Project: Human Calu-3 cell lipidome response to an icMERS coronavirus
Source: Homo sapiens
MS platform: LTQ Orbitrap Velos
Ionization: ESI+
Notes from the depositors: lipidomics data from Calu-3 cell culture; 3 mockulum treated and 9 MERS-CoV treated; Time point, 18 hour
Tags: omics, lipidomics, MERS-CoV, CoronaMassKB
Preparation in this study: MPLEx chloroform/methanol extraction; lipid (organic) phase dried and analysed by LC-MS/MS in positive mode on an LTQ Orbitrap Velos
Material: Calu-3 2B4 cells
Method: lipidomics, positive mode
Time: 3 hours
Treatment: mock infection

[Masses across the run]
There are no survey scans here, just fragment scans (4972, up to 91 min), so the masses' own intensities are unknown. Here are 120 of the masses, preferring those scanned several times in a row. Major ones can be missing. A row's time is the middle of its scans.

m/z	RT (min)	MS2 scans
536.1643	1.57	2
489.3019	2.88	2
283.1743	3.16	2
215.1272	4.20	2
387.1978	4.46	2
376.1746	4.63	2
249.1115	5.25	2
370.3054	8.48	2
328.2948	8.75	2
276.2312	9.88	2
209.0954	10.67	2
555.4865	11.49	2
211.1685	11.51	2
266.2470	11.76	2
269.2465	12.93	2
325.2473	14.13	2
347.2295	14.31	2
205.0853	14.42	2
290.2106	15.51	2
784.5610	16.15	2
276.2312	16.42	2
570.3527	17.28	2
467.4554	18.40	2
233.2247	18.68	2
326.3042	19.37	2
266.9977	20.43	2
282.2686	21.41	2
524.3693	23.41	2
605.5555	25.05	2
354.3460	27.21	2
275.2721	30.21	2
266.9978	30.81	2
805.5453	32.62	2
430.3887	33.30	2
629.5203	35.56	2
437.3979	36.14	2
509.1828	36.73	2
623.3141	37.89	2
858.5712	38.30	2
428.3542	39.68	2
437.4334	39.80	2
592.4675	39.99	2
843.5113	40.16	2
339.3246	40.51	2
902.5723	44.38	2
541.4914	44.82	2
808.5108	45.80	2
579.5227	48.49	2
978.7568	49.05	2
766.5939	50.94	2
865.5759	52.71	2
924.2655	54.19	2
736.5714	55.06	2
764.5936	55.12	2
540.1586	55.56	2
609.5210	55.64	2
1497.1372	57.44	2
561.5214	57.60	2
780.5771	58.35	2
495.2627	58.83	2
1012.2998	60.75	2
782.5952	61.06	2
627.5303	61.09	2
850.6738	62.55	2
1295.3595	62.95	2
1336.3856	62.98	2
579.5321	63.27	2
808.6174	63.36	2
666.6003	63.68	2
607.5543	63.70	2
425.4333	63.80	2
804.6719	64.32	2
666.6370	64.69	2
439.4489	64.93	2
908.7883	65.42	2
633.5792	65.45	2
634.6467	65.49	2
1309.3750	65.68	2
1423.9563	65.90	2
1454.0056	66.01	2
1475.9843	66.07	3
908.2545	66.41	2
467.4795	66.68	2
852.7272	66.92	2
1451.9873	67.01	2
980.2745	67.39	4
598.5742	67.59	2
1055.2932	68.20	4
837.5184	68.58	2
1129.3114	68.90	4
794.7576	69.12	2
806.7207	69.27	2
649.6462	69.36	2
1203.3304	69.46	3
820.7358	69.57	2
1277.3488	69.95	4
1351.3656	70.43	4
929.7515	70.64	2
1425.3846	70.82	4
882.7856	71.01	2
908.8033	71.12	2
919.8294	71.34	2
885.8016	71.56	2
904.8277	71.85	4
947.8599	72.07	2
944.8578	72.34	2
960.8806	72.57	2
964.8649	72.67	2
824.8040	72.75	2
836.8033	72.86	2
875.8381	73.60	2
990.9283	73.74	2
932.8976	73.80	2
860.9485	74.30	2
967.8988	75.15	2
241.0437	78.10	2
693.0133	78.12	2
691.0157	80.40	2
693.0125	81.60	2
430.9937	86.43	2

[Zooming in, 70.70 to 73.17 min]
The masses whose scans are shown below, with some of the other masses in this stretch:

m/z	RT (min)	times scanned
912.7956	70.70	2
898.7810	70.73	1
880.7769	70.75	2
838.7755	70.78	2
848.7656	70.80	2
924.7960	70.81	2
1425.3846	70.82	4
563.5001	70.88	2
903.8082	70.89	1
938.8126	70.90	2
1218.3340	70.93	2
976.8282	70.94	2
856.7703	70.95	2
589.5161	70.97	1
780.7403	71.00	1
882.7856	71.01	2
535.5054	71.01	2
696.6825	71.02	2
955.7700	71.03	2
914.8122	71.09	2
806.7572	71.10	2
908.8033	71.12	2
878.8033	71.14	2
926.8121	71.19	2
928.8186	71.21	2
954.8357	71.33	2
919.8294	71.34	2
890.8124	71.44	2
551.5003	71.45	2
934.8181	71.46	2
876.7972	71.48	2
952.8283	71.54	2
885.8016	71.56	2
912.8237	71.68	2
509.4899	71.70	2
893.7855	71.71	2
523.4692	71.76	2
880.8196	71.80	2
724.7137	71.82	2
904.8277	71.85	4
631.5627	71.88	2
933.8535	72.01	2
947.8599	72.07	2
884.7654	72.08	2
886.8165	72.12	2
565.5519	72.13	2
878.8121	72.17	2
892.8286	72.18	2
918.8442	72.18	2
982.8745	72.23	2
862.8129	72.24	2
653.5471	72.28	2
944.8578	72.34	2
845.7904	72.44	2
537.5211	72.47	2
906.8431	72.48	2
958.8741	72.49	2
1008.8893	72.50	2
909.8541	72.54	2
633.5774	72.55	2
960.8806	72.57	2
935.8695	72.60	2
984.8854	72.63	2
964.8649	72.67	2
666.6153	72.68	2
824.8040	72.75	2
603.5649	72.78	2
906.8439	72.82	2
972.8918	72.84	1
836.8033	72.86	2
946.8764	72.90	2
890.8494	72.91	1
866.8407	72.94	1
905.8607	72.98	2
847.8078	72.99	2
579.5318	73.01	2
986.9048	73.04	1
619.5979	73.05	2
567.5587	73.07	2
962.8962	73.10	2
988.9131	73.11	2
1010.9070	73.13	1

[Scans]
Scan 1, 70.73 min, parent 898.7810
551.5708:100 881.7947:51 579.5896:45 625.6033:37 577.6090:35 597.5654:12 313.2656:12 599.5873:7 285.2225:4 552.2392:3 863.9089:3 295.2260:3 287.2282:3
Best ion formula, uncertain: C57H104NO6+.

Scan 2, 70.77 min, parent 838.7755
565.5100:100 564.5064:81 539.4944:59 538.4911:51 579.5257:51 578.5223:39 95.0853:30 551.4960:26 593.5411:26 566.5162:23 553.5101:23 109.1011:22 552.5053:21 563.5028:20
By mass alone: 109.1011 C8H13+, 95.0853 C7H11+. Formula: undetermined. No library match.

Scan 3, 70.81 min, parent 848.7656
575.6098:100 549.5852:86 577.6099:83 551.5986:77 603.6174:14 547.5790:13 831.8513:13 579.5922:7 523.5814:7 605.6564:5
Best ion formula, uncertain: C53H102NO6+. A better scan would help confirm this.

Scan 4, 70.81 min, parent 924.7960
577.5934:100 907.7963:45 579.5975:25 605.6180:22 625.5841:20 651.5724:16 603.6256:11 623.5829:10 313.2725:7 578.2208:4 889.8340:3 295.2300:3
Best ion formula, uncertain: C59H106NO6+.
Annotated peaks:
313.2725: C19H37O3+
577.5934: C39H77O2+
651.5724: C44H75O3+
907.7963: C59H105NO5+•

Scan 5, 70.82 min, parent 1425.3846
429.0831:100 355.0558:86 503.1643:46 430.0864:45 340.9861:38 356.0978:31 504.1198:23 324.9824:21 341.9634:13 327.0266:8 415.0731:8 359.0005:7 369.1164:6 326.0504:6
Likely siloxane background ion. A better scan would help confirm this.

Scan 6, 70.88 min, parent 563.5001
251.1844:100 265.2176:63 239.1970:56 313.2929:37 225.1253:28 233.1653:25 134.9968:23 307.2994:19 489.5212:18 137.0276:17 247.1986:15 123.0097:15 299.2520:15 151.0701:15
Composition C36H67O4+; not identified further. A better scan would help confirm this.

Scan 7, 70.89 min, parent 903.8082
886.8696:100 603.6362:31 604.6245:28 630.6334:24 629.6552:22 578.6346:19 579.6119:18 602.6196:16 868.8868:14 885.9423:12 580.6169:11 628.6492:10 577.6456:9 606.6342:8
Best ion formula, uncertain: C56H107N2O6+. Another ion of the same compound would help confirm this.

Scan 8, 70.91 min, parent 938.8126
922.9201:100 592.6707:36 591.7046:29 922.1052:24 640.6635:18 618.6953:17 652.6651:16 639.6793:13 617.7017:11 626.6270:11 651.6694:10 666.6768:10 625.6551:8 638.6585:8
Best ion formula, uncertain: C60H108NO6+. A better scan would help confirm this.

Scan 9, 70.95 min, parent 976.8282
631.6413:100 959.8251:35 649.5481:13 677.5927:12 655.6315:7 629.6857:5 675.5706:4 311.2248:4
Best ion formula, uncertain: C63H110NO6+.
Annotated peaks:
631.6413: C43H83O2+
675.5706: C46H75O3+
677.5927: C42H79NO5+•

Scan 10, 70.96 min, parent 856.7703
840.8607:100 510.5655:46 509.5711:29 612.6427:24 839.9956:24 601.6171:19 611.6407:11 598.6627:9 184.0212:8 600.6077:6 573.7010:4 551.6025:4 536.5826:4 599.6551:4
Best ion formula, uncertain: C55H102NO5+. A better scan would help confirm this.

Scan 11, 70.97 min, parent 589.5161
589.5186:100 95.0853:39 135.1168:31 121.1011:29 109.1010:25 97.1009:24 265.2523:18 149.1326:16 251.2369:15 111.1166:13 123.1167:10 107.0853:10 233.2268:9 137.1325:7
Composition C38H69O4+; not identified further. Likely class: Glycerolipids.
Annotated peaks:
95.0853: C7H11+
97.1009: C7H13+
107.0853: C8H11+
109.1010: C8H13+
111.1166: C8H15+
121.1011: C9H13+
123.1167: C9H15+
135.1168: C10H15+
137.1325: C10H17+
149.1326: C11H17+
233.2268: C17H29+
251.2369: C17H31O+
265.2523: C18H33O+
589.5186: C38H69O4+ precursor

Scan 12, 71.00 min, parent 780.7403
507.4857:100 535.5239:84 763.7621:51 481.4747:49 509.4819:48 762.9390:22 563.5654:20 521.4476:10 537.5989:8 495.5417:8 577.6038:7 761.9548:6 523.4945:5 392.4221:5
Composition C49H98NO5+; not identified further.

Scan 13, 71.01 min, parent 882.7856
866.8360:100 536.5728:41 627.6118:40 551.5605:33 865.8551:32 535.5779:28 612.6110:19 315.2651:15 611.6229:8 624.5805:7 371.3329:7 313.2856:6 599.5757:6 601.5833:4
Best ion formula, uncertain: C57H104NO5+. A better scan would help confirm this.

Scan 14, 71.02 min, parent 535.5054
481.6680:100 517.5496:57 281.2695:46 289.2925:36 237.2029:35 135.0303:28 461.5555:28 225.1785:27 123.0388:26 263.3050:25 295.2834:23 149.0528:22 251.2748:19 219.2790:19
By mass alone: 135.0303 C5H3N4O+. Formula: undetermined. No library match.

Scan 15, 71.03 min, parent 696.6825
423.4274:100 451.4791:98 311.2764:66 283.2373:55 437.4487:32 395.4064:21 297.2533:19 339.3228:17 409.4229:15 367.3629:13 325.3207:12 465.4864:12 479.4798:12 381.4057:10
Best ion formula, uncertain: C44H90NO4+.

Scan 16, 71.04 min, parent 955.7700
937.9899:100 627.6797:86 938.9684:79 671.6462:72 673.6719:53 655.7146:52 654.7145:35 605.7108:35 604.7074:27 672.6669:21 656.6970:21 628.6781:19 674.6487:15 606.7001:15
Best ion formula, uncertain: C63H103O6+. A better scan would help confirm this.

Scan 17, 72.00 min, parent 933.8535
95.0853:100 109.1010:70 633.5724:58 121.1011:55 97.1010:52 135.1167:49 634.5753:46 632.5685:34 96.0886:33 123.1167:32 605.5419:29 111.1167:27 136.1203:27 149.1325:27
Best ion formula, uncertain: C58H113N2O6+. Another ion of the same compound would help confirm this.
Annotated peaks:
95.0853: C7H11+
97.1010: C7H13+
109.1010: C8H13+
111.1167: C8H15+
121.1011: C9H13+
123.1167: C9H15+
135.1167: C10H15+
149.1325: C11H17+
634.5753: C40H76NO4+

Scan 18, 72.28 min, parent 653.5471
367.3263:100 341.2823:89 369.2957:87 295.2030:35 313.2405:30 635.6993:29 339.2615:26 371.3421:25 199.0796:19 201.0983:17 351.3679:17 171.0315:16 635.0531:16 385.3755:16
Composition C43H73O4+; not identified further. A better scan would help confirm this. Some main peaks are unassigned, so the spectrum may be mixed.

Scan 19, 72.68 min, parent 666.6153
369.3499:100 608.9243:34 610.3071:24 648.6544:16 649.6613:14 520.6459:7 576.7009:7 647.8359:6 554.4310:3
CE 18:2, C45H76O2, [M+NH4]+; cholesteryl ester by its class-specific fragments.
Annotated peaks:
369.3499: C27H45+

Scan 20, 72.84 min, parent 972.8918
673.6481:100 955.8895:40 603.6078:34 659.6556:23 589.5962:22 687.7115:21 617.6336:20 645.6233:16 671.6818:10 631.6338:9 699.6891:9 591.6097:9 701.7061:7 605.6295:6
Composition C62H118NO6+; not identified further. Likely class: Glycerolipids.
Annotated peaks:
591.6097: C40H79O2+
603.6078: C41H79O2+
673.6481: C45H85O3+
955.8895: C62H117NO5+•

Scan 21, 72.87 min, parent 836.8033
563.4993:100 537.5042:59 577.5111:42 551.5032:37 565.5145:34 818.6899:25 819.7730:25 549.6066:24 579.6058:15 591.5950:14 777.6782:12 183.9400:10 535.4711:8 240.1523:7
Composition C53H106NO5+; not identified further.

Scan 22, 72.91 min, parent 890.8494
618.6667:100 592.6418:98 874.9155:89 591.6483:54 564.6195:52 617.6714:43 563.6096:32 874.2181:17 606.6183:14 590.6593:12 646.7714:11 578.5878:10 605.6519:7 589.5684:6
Best ion formula, uncertain: C57H112NO5+.

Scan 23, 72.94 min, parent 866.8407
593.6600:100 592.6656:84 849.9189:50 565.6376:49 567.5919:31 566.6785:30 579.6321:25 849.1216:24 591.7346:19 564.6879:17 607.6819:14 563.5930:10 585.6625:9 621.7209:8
Best ion formula, uncertain: C55H110NO5+. The selected precursor is its M+2 isotope peak.

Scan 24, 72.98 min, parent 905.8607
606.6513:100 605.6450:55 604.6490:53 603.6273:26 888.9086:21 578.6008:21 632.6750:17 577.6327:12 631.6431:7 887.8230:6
Best ion formula, uncertain: C57H113N2O5+. A better scan would help confirm this.

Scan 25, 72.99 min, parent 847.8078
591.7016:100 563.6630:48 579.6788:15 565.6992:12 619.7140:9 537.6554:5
Best ion formula, uncertain: C55H107O5+. Another ion of the same compound would help confirm this.

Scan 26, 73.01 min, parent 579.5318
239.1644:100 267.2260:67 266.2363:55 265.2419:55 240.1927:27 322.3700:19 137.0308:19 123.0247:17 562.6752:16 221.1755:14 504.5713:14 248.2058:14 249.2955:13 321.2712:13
Composition C37H71O4+; not identified further. A better scan would help confirm this.

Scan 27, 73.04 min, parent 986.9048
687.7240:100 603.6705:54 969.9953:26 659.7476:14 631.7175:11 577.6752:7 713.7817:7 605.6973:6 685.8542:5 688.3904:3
Composition C63H120NO6+; not identified further. A better scan would help confirm this.

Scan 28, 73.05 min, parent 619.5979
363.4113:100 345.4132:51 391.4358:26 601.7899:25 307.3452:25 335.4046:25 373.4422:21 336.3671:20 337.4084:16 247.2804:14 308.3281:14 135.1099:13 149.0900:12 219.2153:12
Formula: undetermined. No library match.

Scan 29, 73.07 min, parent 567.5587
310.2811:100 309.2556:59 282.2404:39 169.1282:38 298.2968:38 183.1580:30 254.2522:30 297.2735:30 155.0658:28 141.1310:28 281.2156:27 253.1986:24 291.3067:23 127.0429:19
Best ion formula, uncertain: C39H71N2+. A better scan would help confirm this.

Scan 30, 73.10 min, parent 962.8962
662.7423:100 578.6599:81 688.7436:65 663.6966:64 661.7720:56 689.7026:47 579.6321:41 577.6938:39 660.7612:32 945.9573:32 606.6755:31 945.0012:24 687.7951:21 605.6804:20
Best ion formula, uncertain: C61H118NO6+. The selected precursor is its M+2 isotope peak.

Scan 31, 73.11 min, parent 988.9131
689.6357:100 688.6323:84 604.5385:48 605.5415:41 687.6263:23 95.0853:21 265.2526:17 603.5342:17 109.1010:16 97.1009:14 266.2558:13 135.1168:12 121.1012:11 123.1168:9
Best ion formula, uncertain: C63H120NO6+. The selected precursor is its M+2 isotope peak.

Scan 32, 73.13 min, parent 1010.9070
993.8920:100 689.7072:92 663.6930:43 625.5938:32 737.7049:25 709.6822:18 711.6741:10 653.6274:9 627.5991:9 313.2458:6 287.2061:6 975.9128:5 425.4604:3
Best ion formula, uncertain: C65H120NO6+.

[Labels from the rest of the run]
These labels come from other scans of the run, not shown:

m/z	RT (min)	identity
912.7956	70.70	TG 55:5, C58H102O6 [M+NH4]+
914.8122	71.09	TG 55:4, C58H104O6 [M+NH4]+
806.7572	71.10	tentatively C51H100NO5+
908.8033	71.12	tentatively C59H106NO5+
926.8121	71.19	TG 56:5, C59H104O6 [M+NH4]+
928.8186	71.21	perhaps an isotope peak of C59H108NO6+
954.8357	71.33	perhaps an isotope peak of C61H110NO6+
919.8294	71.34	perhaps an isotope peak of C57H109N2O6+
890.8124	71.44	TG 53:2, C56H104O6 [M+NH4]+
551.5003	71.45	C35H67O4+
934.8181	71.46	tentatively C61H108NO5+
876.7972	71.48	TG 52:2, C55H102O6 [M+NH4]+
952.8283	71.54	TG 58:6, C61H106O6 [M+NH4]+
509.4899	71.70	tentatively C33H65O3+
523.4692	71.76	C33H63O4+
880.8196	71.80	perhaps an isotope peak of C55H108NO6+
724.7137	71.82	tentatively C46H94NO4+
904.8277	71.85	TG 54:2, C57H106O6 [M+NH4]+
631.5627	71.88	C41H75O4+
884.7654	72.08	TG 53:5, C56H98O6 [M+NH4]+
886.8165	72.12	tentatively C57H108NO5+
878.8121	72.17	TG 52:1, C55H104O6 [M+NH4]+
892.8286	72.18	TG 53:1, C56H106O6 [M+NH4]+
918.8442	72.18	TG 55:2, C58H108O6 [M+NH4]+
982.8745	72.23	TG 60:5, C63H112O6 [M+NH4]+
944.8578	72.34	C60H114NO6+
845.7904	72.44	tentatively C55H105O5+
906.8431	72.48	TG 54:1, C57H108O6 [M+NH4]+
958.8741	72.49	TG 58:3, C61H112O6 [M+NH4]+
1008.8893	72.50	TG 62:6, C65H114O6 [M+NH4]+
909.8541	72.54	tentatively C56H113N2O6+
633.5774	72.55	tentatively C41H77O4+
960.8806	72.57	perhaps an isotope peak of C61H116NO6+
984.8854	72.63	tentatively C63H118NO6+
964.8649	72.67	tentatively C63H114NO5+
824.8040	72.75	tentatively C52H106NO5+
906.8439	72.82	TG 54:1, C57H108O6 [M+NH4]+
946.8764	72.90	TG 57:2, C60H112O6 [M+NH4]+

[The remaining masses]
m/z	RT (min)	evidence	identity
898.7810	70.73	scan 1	tentatively C57H104NO6+
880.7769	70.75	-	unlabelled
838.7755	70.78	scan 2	unlabelled
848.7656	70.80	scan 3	tentatively C53H102NO6+
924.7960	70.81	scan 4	tentatively C59H106NO6+
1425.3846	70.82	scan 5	probably a siloxane background ion
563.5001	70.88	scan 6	probably C36H67O4+
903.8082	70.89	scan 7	tentatively C56H107N2O6+
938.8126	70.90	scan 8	tentatively C60H108NO6+
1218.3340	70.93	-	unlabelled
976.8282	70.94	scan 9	tentatively C63H110NO6+
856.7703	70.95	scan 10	tentatively C55H102NO5+
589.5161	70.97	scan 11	C38H69O4+
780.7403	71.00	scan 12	probably C49H98NO5+
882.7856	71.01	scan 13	tentatively C57H104NO5+
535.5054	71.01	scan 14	unlabelled
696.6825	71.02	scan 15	tentatively C44H90NO4+
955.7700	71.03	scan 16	tentatively C63H103O6+
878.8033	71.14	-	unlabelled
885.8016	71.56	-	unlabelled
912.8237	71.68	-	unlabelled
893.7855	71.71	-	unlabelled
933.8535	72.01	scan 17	tentatively C58H113N2O6+
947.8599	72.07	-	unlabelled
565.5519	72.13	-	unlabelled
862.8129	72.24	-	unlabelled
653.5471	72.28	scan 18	probably C43H73O4+ (the spectrum may be mixed)
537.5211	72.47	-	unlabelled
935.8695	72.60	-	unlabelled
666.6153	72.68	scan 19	CE 18:2, C45H76O2 [M+NH4]+
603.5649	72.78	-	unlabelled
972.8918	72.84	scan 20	C62H118NO6+
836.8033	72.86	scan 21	probably C53H106NO5+
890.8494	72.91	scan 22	tentatively C57H112NO5+
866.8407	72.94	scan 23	perhaps an isotope peak of C55H110NO5+
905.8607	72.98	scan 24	tentatively C57H113N2O5+
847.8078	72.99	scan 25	tentatively C55H107O5+
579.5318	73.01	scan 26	probably C37H71O4+
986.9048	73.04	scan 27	probably C63H120NO6+
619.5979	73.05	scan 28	unlabelled
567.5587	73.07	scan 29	tentatively C39H71N2+
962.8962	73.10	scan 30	perhaps an isotope peak of C61H118NO6+
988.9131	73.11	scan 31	perhaps an isotope peak of C63H120NO6+
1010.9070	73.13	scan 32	tentatively C65H120NO6+